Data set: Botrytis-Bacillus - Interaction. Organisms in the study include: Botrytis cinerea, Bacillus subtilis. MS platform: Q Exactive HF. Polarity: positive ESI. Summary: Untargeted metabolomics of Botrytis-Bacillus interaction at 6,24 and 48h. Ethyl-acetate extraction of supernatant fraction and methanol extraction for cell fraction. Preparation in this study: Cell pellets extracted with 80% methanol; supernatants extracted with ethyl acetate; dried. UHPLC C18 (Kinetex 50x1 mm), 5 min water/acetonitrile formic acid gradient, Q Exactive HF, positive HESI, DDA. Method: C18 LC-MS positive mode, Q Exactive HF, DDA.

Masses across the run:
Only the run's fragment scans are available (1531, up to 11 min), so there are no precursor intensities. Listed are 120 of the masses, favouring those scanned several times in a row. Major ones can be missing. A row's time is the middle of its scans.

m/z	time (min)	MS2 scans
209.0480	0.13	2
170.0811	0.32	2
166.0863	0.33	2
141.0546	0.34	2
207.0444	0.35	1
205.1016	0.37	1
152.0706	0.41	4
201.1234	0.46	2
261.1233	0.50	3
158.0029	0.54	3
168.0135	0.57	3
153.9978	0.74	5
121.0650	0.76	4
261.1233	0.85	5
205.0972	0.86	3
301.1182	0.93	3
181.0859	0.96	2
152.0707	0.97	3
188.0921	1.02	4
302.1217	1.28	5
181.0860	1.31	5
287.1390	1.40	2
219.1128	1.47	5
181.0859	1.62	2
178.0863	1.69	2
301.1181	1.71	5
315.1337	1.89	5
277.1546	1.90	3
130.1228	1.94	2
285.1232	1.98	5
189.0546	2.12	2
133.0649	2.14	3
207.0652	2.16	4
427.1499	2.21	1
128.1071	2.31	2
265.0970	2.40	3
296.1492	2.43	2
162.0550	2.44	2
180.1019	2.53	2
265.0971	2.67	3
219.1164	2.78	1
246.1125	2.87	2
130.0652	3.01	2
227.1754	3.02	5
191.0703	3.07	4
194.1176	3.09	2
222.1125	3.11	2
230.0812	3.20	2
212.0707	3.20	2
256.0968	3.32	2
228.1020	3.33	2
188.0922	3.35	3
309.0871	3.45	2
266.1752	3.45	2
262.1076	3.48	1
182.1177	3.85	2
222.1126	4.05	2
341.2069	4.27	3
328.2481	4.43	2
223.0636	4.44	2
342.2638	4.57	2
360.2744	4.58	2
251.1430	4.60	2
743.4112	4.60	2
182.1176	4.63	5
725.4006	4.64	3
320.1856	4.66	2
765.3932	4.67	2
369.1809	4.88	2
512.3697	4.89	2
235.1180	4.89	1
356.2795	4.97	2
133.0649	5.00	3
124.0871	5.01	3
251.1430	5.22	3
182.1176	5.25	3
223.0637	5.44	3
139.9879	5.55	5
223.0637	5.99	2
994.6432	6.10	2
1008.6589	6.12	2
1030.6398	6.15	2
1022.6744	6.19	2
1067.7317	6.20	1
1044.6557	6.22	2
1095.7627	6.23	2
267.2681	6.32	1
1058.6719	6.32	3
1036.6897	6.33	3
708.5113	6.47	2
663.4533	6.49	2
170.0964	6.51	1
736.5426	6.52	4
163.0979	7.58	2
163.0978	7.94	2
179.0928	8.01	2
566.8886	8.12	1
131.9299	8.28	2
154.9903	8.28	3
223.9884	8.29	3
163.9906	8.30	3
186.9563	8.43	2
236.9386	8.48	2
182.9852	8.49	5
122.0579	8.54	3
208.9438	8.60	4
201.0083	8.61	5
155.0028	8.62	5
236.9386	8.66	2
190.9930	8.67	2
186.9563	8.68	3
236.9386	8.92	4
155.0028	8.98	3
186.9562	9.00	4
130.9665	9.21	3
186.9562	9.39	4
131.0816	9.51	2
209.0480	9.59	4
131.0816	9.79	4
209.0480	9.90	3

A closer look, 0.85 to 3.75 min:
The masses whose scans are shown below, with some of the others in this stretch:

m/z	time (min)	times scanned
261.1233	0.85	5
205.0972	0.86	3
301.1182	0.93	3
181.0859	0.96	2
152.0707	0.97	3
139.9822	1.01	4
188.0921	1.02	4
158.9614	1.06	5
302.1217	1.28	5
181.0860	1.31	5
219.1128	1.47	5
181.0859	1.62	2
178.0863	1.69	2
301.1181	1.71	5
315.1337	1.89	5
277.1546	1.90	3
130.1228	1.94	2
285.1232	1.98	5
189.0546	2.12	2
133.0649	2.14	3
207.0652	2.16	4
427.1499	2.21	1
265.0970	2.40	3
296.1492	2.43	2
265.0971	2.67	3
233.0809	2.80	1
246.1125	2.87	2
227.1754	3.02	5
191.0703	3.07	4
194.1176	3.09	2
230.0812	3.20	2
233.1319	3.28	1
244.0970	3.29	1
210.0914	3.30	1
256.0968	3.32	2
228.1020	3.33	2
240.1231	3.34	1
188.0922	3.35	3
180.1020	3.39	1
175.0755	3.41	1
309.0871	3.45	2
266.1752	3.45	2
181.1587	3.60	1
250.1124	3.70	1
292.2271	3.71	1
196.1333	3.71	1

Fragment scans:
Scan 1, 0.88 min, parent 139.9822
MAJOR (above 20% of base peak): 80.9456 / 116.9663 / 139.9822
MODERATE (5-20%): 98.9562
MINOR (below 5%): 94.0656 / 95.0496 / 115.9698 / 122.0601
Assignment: Likely inorganic or metal-containing ion.

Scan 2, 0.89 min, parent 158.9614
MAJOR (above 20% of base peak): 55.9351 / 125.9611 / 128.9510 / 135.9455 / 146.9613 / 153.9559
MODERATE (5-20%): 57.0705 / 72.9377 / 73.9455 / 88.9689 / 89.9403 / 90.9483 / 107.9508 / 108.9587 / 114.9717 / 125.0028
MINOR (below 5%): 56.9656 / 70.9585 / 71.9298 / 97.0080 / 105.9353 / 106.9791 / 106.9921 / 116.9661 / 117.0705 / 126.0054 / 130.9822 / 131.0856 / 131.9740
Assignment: Likely salt cluster ion.

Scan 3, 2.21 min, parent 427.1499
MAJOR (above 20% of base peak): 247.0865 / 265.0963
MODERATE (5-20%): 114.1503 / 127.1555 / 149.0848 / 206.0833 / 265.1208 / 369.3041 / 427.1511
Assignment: The ion is C22H23N2O7+.
Fragment ions:
  427.1511 precursor
  247.0865 C16H11N2O+

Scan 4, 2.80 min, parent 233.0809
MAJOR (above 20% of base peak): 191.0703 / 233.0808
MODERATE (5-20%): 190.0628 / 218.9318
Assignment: The ion is C13H13O4+.
Fragment ions:
  233.0808 precursor
  191.0703 C11H11O3+ (C2H2O lost)

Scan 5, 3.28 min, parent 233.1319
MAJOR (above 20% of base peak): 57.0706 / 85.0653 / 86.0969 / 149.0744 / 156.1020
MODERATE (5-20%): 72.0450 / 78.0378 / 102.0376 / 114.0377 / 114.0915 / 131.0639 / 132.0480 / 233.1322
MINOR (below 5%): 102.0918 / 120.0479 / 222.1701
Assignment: Likely formula C10H20N2O2S ([M+H]+, ion C10H21N2O2S+). Class: Carboxylic acids and derivatives.
Fragment ions:
  233.1322 precursor
  156.1020 C8H14NO2+ (C2H7NS lost)
  149.0744 C5H13N2OS+ (C5H8O lost)
  132.0480 C5H10NOS+
  131.0639 C5H11N2S+
  114.0915 C6H12NO+
  114.0377 C5H8NS+
  102.0376 C4H8NS+
  86.0969 C5H12N+
  85.0653 C5H9O+
  78.0378 C2H8NS+
  72.0450 C3H6NO+
  57.0706 C4H9+
Candidates for C10H20N2O2S [M+H]+, with the chance of each:
  CCC(C)C(=O)NCCC(=O)NCCS (in silico), p=15%
  not listed, p=85%

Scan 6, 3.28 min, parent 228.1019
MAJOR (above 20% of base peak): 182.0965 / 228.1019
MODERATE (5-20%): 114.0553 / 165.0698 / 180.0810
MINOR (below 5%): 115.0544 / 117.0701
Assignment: The ion is C14H14NO2+.
Fragment ions:
  228.1019 precursor
  182.0965 C13H12N+ (CH2O2 lost)
  180.0810 C13H10N+ (CH4O2 lost)
  165.0698 C13H9+ (CH5NO2 lost)
  114.0553 C5H8NO2+

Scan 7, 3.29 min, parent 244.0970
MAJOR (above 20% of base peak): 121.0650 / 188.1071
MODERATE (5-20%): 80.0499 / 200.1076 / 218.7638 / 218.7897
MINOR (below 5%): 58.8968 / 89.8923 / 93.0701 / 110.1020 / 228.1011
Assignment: Likely formula C14H13NO3 ([M+H]+, ion C14H14NO3+).
Fragment ions:
  200.1076 C13H14NO+ (CO2 lost)
  188.1071 C12H14NO+ (C2O2 lost)
  121.0650 C8H9O+
  93.0701 C7H9+
  80.0499 C5H6N+

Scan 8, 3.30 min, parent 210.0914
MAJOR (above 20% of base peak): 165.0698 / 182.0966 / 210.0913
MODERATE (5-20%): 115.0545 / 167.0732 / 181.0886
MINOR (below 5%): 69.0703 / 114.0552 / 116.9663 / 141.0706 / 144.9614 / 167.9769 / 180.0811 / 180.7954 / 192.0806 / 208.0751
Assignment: The ion is C14H12NO+.
Fragment ions:
  210.0913 precursor
  192.0806 C14H10N+ (H2O lost)
  182.0966 C13H12N+ (CO lost)
  181.0886 C13H11N+•
  180.0811 C13H10N+ (CH2O lost)
  167.0732 C12H9N+•
  165.0698 C13H9+ (CH3NO lost)
  141.0706 C11H9+ (C3H3NO lost)
  115.0545 C9H7+ (C5H5NO lost)

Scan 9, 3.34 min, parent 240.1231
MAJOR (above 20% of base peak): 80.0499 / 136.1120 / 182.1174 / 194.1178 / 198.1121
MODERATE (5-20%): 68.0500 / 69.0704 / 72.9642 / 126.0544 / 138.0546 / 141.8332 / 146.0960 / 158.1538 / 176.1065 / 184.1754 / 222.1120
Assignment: Likely formula C12H17NO4 ([M+H]+, ion C12H18NO4+). Class: Carboxylic acids and derivatives.
Fragment ions:
  222.1120 C12H16NO3+ (H2O lost)
  198.1121 C10H16NO3+ (C2H2O lost)
  194.1178 C11H16NO2+ (CH2O2 lost)
  182.1174 C10H16NO2+ (C2H2O2 lost)
  176.1065 C11H14NO+ (CH2O2 + H2O lost)
  146.0960 C10H12N+ (C2H6O4 lost)
  138.0546 C7H8NO2+
  136.1120 C9H14N+
  126.0544 C6H8NO2+
  80.0499 C5H6N+
  69.0704 C5H9+
  68.0500 C4H6N+
Candidates for C12H17NO4 [M+H]+, with the chance of each:
  2-[2-(2-hydroxyacetyl)pyrrol-1-yl]-3-methylpentanoic acid, CCC(C)C(C(=O)O)n1cccc1C(=O)CO, p=12%
  not listed, p=88%

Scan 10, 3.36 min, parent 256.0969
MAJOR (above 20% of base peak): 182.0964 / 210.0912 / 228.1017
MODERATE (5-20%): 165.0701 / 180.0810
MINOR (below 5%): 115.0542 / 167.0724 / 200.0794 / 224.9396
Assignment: Likely formula C15H13NO3 ([M+H]+, ion C15H14NO3+).
Fragment ions:
  228.1017 C14H14NO2+ (CO lost)
  210.0912 C14H12NO+ (CH2O2 lost)
  182.0964 C13H12N+ (C2H2O3 lost)
  180.0810 C13H10N+ (C2H4O3 lost)
  165.0701 C13H9+ (C2H5NO3 lost)
Candidates for C15H13NO3 [M+H]+, with the chance of each:
  O=Cc1ccc2n1C(Cc1ccccc1)C(=O)OC2, p=31%
  not listed, p=69%

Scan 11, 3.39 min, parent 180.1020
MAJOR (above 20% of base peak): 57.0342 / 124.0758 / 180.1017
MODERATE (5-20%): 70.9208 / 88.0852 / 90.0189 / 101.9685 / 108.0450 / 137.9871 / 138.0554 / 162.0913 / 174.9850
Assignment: Likely formula C10H13NO2 ([M+H]+, ion C10H14NO2+).
Fragment ions:
  180.1017 precursor
  162.0913 C10H12NO+ (H2O lost)
  138.0554 C7H8NO2+ (C3H6 lost)
  124.0758 C7H10NO+ (C3H4O lost)
  108.0450 C6H6NO+ (C4H8O lost)
  57.0342 C3H5O+

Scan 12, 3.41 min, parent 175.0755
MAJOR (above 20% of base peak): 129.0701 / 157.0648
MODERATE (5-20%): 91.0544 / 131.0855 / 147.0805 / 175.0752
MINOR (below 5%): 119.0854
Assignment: The ion is C11H11O2+.
Fragment ions:
  175.0752 precursor
  157.0648 C11H9O+ (H2O lost)
  147.0805 C10H11O+ (CO lost)
  131.0855 C10H11+ (CO2 lost)
  129.0701 C10H9+ (CH2O2 lost)
  91.0544 C7H7+ (C4H4O2 lost)

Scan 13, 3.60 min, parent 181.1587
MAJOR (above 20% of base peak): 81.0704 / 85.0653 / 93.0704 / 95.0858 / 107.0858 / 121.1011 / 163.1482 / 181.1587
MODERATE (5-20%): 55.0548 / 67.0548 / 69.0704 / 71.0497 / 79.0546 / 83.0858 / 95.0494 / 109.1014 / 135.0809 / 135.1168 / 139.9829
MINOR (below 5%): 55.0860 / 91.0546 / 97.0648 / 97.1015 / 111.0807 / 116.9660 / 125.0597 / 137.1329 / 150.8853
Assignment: The ion is C12H21O+.
Fragment ions:
  181.1587 precursor
  163.1482 C12H19+ (H2O lost)
  137.1329 C10H17+ (C2H4O lost)
  135.1168 C10H15+ (C2H6O lost)
  121.1011 C9H13+ (C3H8O lost)
  111.0807 C7H11O+ (C5H10 lost)
  109.1014 C8H13+ (C4H8O lost)
  107.0858 C8H11+ (C4H10O lost)
  97.1015 C7H13+ (C5H8O lost)
  95.0858 C7H11+ (C5H10O lost)
  95.0494 C6H7O+ (C6H14 lost)
  93.0704 C7H9+ (C5H12O lost)
  91.0546 C7H7+
  85.0653 C5H9O+ (C7H12 lost)
  83.0858 C6H11+ (C6H10O lost)
  81.0704 C6H9+
  79.0546 C6H7+
  71.0497 C4H7O+
  69.0704 C5H9+
  67.0548 C5H7+
  55.0548 C4H7+

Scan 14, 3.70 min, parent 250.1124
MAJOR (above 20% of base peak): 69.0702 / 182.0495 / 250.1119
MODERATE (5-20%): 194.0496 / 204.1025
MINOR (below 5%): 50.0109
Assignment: Likely formula C11H15N5S ([M+H]+, ion C11H16N5S+).
Fragment ions:
  250.1119 precursor
  194.0496 C7H8N5S+ (C4H8 lost)
  182.0495 C6H8N5S+ (C5H8 lost)
  69.0702 C5H9+
Candidates for C11H15N5S [M+H]+, with the chance of each:
  N-(3-methylbut-2-enyl)-2-methylsulfanyl-7H-purin-6-amine, CSc1nc(NCC=C(C)C)c2[nH]cnc2n1, p=22%
  not listed, p=78%

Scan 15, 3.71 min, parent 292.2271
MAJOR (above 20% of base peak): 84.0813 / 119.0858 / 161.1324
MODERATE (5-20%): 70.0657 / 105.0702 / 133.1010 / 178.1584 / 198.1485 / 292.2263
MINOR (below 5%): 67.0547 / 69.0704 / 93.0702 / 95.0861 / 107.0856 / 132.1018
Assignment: The ion is C18H30NO2+.
Fragment ions:
  292.2263 precursor
  198.1485 C11H20NO2+ (C7H10 lost)
  178.1584 C12H20N+
  161.1324 C12H17+
  133.1010 C10H13+
  119.0858 C9H11+
  105.0702 C8H9+
  84.0813 C5H10N+
  70.0657 C4H8N+

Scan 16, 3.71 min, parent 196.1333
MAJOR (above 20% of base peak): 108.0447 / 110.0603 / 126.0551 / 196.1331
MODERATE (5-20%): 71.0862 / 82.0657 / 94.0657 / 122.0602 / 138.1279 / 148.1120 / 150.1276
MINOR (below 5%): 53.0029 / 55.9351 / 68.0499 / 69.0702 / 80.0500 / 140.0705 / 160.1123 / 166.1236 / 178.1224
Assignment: The ion is C11H18NO2+.
Fragment ions:
  196.1331 precursor
  150.1276 C10H16N+ (CH2O2 lost)
  148.1120 C10H14N+ (CH4O2 lost)
  140.0705 C7H10NO2+ (C4H8 lost)
  138.1279 C9H16N+ (C2H2O2 lost)
  126.0551 C6H8NO2+ (C5H10 lost)
  122.0602 C7H8NO+ (C4H10O lost)
  110.0603 C6H8NO+ (C5H10O lost)
  108.0447 C6H6NO+ (C5H12O lost)
  94.0657 C6H8N+
  82.0657 C5H8N+
  80.0500 C5H6N+
  71.0862 C5H11+
  69.0702 C5H9+
  68.0499 C4H6N+

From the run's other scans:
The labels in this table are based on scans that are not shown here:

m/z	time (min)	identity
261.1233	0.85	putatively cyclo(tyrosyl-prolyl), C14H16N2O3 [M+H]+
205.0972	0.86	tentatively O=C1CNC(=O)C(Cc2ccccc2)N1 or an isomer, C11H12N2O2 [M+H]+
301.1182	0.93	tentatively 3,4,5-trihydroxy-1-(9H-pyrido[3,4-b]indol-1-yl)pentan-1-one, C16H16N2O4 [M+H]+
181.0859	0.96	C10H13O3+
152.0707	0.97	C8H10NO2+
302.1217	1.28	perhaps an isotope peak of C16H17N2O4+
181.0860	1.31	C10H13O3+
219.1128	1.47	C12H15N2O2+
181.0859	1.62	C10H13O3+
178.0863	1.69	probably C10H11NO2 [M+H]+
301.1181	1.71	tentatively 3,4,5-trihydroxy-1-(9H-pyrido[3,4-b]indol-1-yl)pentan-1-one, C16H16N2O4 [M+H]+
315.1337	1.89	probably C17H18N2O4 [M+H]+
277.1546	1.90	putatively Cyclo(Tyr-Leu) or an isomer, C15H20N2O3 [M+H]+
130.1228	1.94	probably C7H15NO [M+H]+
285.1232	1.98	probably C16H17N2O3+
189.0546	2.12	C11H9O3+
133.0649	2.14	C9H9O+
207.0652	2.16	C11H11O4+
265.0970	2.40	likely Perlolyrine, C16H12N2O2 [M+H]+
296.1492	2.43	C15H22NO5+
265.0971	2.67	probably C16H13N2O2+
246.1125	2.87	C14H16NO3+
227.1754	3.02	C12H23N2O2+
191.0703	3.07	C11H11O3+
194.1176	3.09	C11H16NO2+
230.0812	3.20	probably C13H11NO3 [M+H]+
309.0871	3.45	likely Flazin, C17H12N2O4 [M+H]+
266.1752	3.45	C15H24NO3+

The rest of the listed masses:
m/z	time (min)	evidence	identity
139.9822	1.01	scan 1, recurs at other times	probably an inorganic or metal-containing ion (perhaps background, or a peak's tail)
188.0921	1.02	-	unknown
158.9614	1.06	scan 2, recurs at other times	probably a salt cluster ion (perhaps background, or a peak's tail)
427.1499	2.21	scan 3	C22H23N2O7+
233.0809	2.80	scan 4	C13H13O4+
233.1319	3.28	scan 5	probably C10H20N2O2S [M+H]+
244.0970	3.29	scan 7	probably C14H13NO3 [M+H]+
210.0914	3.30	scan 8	C14H12NO+
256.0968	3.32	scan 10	probably C15H13NO3 [M+H]+
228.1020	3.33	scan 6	C14H14NO2+
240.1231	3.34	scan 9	probably C12H17NO4 [M+H]+
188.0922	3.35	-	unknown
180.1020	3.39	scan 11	probably C10H13NO2 [M+H]+
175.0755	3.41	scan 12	C11H11O2+
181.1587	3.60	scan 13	C12H21O+
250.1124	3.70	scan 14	probably C11H15N5S [M+H]+
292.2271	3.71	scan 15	C18H30NO2+
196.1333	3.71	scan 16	C11H18NO2+